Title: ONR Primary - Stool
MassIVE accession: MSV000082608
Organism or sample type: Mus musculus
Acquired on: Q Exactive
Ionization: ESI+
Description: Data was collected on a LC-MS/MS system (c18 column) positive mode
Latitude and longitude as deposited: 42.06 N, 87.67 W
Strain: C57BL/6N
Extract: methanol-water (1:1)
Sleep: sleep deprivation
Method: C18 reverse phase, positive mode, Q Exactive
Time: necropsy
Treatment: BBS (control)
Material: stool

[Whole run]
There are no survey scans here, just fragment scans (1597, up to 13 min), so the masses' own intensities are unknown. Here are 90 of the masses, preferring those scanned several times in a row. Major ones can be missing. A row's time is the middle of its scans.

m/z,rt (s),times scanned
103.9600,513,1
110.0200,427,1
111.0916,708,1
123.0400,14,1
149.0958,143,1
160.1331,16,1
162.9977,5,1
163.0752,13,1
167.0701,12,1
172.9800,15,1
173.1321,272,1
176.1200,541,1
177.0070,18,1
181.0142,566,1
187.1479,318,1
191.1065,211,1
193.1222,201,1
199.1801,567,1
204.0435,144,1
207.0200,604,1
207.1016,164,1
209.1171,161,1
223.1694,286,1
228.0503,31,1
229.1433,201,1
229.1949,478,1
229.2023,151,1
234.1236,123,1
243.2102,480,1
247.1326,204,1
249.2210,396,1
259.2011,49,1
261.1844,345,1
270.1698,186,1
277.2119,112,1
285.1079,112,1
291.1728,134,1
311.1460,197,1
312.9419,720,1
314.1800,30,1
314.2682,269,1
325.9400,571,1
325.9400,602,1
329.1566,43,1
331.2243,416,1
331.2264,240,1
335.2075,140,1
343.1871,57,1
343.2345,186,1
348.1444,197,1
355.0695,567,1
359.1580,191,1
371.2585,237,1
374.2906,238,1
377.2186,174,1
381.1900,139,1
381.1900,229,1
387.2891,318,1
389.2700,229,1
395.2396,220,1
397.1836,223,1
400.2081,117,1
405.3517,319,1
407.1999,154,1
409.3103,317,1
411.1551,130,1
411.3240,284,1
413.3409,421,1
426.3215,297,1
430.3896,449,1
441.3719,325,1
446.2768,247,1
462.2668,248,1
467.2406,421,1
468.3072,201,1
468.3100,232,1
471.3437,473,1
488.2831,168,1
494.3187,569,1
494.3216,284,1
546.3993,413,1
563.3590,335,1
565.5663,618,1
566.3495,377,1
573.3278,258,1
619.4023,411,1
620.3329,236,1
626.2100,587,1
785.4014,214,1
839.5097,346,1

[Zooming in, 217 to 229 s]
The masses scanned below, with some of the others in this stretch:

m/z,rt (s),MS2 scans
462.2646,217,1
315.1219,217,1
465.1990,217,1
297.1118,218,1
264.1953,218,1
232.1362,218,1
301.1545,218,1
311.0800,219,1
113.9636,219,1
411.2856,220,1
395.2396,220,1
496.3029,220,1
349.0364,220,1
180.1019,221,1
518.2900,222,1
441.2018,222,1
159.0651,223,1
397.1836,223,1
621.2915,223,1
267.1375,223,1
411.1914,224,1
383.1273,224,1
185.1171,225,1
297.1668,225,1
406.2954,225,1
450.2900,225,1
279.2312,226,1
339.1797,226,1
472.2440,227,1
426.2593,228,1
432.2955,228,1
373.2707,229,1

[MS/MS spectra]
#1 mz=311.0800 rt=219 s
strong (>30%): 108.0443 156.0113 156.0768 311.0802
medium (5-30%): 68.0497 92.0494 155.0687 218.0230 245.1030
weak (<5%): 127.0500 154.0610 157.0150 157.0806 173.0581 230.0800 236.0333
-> Putatively Sulfadimethoxine (C12H14N4O4S, [M+H]+): COc1cc(NS(=O)(=O)c2ccc(N)cc2)nc(OC)n1 The spectrum does not separate it from Sulfadoxine (COc1ncnc(NS(=O)(=O)c2ccc(N)cc2)c1OC).
Fragment ions:
  92.0494 C6H6N+
  108.0443 C6H6NO+
  127.0500 C5H7N2O2+
  154.0610 C6H8N3O2+
  156.0113 C6H6NO2S+
  156.0768 C6H10N3O2+
  218.0230 C6H8N3O4S+ (C6H7N lost)
  245.1030 C12H13N4O2+ (H2O2S lost)
  311.0802 C12H15N4O4S+ precursor

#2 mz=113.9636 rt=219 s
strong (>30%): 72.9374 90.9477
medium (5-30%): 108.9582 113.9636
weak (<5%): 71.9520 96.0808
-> Probably not a sample metabolite as such: iron adduct ion, FeC2H4NO+.

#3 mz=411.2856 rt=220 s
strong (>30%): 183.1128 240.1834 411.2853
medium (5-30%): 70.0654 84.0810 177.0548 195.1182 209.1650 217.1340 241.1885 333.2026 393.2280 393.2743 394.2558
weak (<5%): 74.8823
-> Best ion formula, uncertain: C22H39N2O5+. A better scan would help confirm this.
Fragment ions:
  70.0654 C4H8N+
  84.0810 C5H10N+
  177.0548 C10H9O3+
  183.1128 C9H15N2O2+
  209.1650 C12H21N2O+
  217.1340 C13H17N2O+
  393.2743 C22H37N2O4+ (H2O lost)
  411.2853 C22H39N2O5+ precursor

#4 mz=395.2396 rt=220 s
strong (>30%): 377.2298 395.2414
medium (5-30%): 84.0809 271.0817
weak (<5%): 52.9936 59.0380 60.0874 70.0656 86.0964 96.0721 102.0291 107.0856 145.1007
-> Mass differences fit H2O to 377.2298. Low-mass fragments fit 145.1007 C11H13+, 107.0856 C8H11+, 86.0964 C5H12N+, 84.0809 C5H10N+, 70.0656 C4H8N+. No confident formula. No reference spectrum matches.

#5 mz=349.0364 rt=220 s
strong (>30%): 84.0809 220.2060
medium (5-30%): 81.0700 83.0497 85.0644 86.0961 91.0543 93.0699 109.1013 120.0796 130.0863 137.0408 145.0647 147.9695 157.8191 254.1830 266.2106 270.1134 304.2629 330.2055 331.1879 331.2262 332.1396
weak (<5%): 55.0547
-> Appears at about the same time as scan 1, and the two masses fit one molecule, C12H14N4O4S, as [M+H]+ there and [M+K]+ here. So this ion is probably C12H14KN4O4S+.

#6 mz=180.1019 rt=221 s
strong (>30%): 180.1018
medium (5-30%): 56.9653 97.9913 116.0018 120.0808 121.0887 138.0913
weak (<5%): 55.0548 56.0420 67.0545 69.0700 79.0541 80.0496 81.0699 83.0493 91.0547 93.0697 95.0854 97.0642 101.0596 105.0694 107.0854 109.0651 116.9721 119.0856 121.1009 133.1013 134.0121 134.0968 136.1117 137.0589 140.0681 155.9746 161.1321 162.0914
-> Composition C10H14NO2+; not identified further.
Fragment ions:
  55.0548 C4H7+
  67.0545 C5H7+
  79.0541 C6H7+
  80.0496 C5H6N+
  81.0699 C6H9+ (C4H5NO2 lost)
  83.0493 C5H7O+ (C5H7NO lost)
  91.0547 C7H7+ (C3H7NO2 lost)
  93.0697 C7H9+ (C3H5NO2 lost)
  101.0596 C5H9O2+ (C5H5N lost)
  105.0694 C8H9+ (C2H5NO2 lost)
  107.0854 C8H11+ (C2H3NO2 lost)
  109.0651 C7H9O+ (C3H5NO lost)
  119.0856 C9H11+ (CH3NO2 lost)
  120.0808 C8H10N+ (C2H4O2 lost)
  121.0887 C8H11N+•
  121.1009 C9H13+ (CHNO2 lost)
  134.0968 C9H12N+ (CH2O2 lost)
  136.1117 C9H14N+ (CO2 lost)
  137.0589 C8H9O2+ (C2H5N lost)
  138.0913 C8H12NO+ (C2H2O lost)
  162.0914 C10H12NO+ (H2O lost)
  180.1018 C10H14NO2+ precursor

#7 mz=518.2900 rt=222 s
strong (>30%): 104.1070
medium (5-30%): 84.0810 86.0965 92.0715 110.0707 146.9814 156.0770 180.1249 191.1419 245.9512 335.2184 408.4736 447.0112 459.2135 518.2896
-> Low-mass fragments fit 110.0707 C5H8N3+, 104.1070 C5H14NO+, 86.0965 C5H12N+, 84.0810 C5H10N+. No confident formula. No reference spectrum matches.

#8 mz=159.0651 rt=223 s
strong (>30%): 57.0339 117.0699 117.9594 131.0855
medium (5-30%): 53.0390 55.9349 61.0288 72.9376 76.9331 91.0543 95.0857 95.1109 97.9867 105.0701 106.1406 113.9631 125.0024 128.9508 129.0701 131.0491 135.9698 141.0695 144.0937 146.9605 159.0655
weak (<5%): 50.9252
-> Best ion formula, uncertain: C7H11O4+. A better scan would help confirm this.

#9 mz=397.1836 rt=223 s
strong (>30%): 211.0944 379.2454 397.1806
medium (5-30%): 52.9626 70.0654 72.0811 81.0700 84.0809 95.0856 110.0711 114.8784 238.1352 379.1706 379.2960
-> Low-mass fragments fit 110.0711 C5H8N3+, 95.0856 C7H11+, 84.0809 C5H10N+, 81.0700 C6H9+, 72.0811 C4H10N+, 70.0654 C4H8N+. No confident formula. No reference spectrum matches.

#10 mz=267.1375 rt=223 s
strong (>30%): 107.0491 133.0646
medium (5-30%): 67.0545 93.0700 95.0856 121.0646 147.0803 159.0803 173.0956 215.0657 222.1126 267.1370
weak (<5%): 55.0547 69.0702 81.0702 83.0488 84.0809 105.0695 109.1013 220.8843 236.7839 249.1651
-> C18H19O2+; most likely C18H18O2 as [M+H]+. No structure assigned.
Fragment ions:
  67.0545 C5H7+
  93.0700 C7H9+
  95.0856 C7H11+
  105.0695 C8H9+
  107.0491 C7H7O+
  109.1013 C8H13+
  121.0646 C8H9O+
  133.0646 C9H9O+
  147.0803 C10H11O+
  159.0803 C11H11O+
  173.0956 C12H13O+ (C6H6O lost)
  267.1370 C18H19O2+ precursor
Candidates for C18H18O2 [M+H]+, with the chance of each:
  4b,5,6,10b,11,12-hexahydrochrysene-2,8-diol, Oc1ccc2c(c1)CCC1c3ccc(O)cc3CCC21 8%
  Oc1ccc2c(c1)CCC1(C2)Cc2ccc(O)cc2C1 5%
  Oc1ccc2c(c1)CC1(CC2)Cc2ccc(O)cc2C1 4%
  other 83%

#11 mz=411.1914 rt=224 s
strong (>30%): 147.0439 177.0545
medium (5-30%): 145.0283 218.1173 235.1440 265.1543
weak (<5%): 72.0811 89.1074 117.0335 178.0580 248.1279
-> Likely COc1cc(C=CC(=O)NCCCCNC(=O)C=Cc2ccc(O)cc2)ccc1O (C23H26N2O5, [M+H]+). Likely class: Cinnamic acids and derivatives.
Fragment ions:
  145.0283 C9H5O2+
  147.0439 C9H7O2+ coumaroyl acylium
  177.0545 C10H9O3+ feruloyl acylium
  218.1173 C13H16NO2+
  235.1440 C13H19N2O2+
  265.1543 C14H21N2O3+
Candidates for C23H26N2O5 [M+H]+, with the chance of each:
  COc1cc(C=CC(=O)NCCCCNC(=O)C=Cc2ccc(O)cc2)ccc1O 73%
  Coumaroyl feruloylputrescine, COc1cc(C=CC(=O)N(CCCCN)C(=O)C=Cc2ccc(O)cc2)ccc1O 4%
  other 23%

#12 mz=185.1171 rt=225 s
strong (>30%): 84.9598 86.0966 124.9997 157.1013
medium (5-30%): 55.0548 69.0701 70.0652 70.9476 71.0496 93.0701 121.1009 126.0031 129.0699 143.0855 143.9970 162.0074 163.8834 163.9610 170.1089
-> Mass differences fit CH2O2 + H2O to 121.1009. Low-mass fragments fit 121.1009 C9H13+, 93.0701 C7H9+, 71.0496 C4H7O+, 69.0701 C5H9+, 55.0548 C4H7+. No confident formula. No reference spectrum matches.

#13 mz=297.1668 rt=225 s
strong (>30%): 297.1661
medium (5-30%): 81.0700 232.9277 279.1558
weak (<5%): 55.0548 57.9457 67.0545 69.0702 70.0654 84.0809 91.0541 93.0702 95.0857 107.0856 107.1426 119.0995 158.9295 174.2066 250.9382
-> Mass differences fit H2O to 279.1558. Low-mass fragments fit 107.0856 C8H11+, 95.0857 C7H11+, 93.0702 C7H9+, 91.0541 C7H7+, 84.0809 C5H10N+, 81.0700 C6H9+, 70.0654 C4H8N+, 69.0702 C5H9+, 67.0545 C5H7+, 55.0548 C4H7+. No confident formula. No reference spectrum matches.

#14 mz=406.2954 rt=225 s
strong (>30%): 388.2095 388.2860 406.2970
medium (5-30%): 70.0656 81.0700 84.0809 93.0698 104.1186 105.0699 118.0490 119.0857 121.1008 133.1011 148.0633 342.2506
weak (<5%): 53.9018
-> Best ion formula, uncertain: C24H40NO4+.
Fragment ions:
  70.0656 C4H8N+
  81.0700 C6H9+
  84.0809 C5H10N+
  93.0698 C7H9+
  105.0699 C8H9+
  118.0490 C4H8NO3+
  119.0857 C9H11+
  121.1008 C9H13+
  133.1011 C10H13+
  388.2860 C24H38NO3+ (H2O lost)
  406.2970 C24H40NO4+ precursor
Candidates for C24H39NO4 [M+H]+, with the chance of each:
  CC12CCC3C(CCC4CC(=O)C(=CN(CCO)CCO)CC43C)C1CCC2O 14%
  CC(CCC(=O)O)C1CCC2C3CCC4CC(O)CCC4(C)C3CC(=O)NC12C 9%
  CC(CCC(=O)O)C1CCC2C3C(=NO)CC4CC(O)CCC4(C)C3CCC12C 8%
  other 69%

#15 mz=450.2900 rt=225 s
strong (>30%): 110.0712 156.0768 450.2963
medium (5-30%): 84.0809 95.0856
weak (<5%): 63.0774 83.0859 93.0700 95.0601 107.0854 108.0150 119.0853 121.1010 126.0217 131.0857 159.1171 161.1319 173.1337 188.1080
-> Low-mass fragments fit 156.0768 C6H10N3O2+, 110.0712 C5H8N3+, 95.0856 C7H11+, 84.0809 C5H10N+. No confident formula. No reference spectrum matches.

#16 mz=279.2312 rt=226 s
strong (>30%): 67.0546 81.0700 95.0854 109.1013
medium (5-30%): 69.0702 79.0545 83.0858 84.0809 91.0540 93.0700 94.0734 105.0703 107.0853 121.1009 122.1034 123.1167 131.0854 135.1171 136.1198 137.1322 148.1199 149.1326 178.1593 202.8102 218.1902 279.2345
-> Low-mass fragments fit 149.1326 C11H17+, 137.1322 C10H17+, 135.1171 C10H15+, 123.1167 C9H15+, 121.1009 C9H13+, 109.1013 C8H13+, 107.0853 C8H11+, 105.0703 C8H9+, 95.0854 C7H11+, 93.0700 C7H9+, 91.0540 C7H7+, 83.0858 C6H11+, 81.0700 C6H9+, 79.0545 C6H7+, 69.0702 C5H9+, 67.0546 C5H7+. No confident formula. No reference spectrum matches.

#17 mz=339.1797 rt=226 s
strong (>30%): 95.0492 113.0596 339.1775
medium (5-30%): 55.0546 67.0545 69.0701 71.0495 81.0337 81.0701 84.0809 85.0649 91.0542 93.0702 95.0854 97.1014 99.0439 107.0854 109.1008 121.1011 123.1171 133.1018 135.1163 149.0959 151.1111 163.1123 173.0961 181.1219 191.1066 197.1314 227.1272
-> Low-mass fragments fit 163.1123 C11H15O+, 149.0959 C10H13O+, 135.1163 C10H15+, 133.1018 C10H13+, 123.1171 C9H15+, 121.1011 C9H13+, 113.0596 C6H9O2+, 109.1008 C8H13+, 107.0854 C8H11+, 99.0439 C5H7O2+, 97.1014 C7H13+, 95.0854 C7H11+, 95.0492 C6H7O+, 93.0702 C7H9+, 91.0542 C7H7+, 85.0649 C5H9O+, 84.0809 C5H10N+, 81.0701 C6H9+, 81.0337 C5H5O+, 71.0495 C4H7O+, 69.0701 C5H9+, 67.0545 C5H7+, 55.0546 C4H7+. No confident formula. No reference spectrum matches.

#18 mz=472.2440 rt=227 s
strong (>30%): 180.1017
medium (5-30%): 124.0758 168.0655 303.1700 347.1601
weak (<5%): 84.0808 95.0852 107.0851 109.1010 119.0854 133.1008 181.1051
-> Best ion formula, uncertain: C25H34N3O6+. Another ion of the same compound would help confirm this.
Fragment ions:
  119.0854 C9H11+
  124.0758 C7H10NO+
  168.0655 C8H10NO3+
  180.1017 C10H14NO2+
  303.1700 C17H23N2O3+
  347.1601 C18H23N2O5+

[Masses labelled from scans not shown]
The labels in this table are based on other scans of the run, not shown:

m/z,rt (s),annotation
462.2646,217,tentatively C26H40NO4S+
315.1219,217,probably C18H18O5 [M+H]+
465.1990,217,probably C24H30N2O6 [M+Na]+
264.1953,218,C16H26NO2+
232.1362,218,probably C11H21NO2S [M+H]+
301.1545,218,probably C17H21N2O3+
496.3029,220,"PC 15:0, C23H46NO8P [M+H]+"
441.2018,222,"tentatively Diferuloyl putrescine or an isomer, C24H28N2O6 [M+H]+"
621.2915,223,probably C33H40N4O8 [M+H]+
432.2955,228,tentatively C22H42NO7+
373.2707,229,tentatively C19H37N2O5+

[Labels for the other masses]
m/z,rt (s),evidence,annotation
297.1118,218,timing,probably [M+H-H2O]+ of the molecule that gives 315.1219 (C18H18O5)
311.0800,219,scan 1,"putatively Sulfadimethoxine or an isomer, C12H14N4O4S [M+H]+, often an added standard"
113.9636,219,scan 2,probably an iron adduct ion
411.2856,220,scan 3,tentatively C22H39N2O5+
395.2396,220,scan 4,not assigned
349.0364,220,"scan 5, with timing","probably [M+K]+ of the molecule that gives 311.0800 (putatively Sulfadimethoxine or an isomer), often an added standard"
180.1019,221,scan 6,C10H14NO2+
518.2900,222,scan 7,not assigned
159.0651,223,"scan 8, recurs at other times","tentatively C7H11O4+ (perhaps background, or a peak's tail)"
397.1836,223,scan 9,not assigned
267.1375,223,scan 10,probably C18H18O2 [M+H]+
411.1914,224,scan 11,"likely COc1cc(C=CC(=O)NCCCCNC(=O)C=Cc2ccc(O)cc2)ccc1O, C23H26N2O5 [M+H]+"
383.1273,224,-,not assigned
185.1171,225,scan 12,not assigned
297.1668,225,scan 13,not assigned
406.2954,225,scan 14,tentatively C24H40NO4+
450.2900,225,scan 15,not assigned
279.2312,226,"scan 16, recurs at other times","not assigned (perhaps background, or a peak's tail)"
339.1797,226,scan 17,not assigned
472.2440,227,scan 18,tentatively C25H34N3O6+
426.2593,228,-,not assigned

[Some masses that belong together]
- At 217 s, 2 masses probably come from one molecule, C18H18O5: 315.1219 [M+H]+ and 297.1118 [M+H-H2O]+.
- At 219 s, 2 masses probably come from one molecule, putatively Sulfadimethoxine or an isomer (C12H14N4O4S), often an added standard: 311.0800 [M+H]+ and 349.0364 [M+K]+.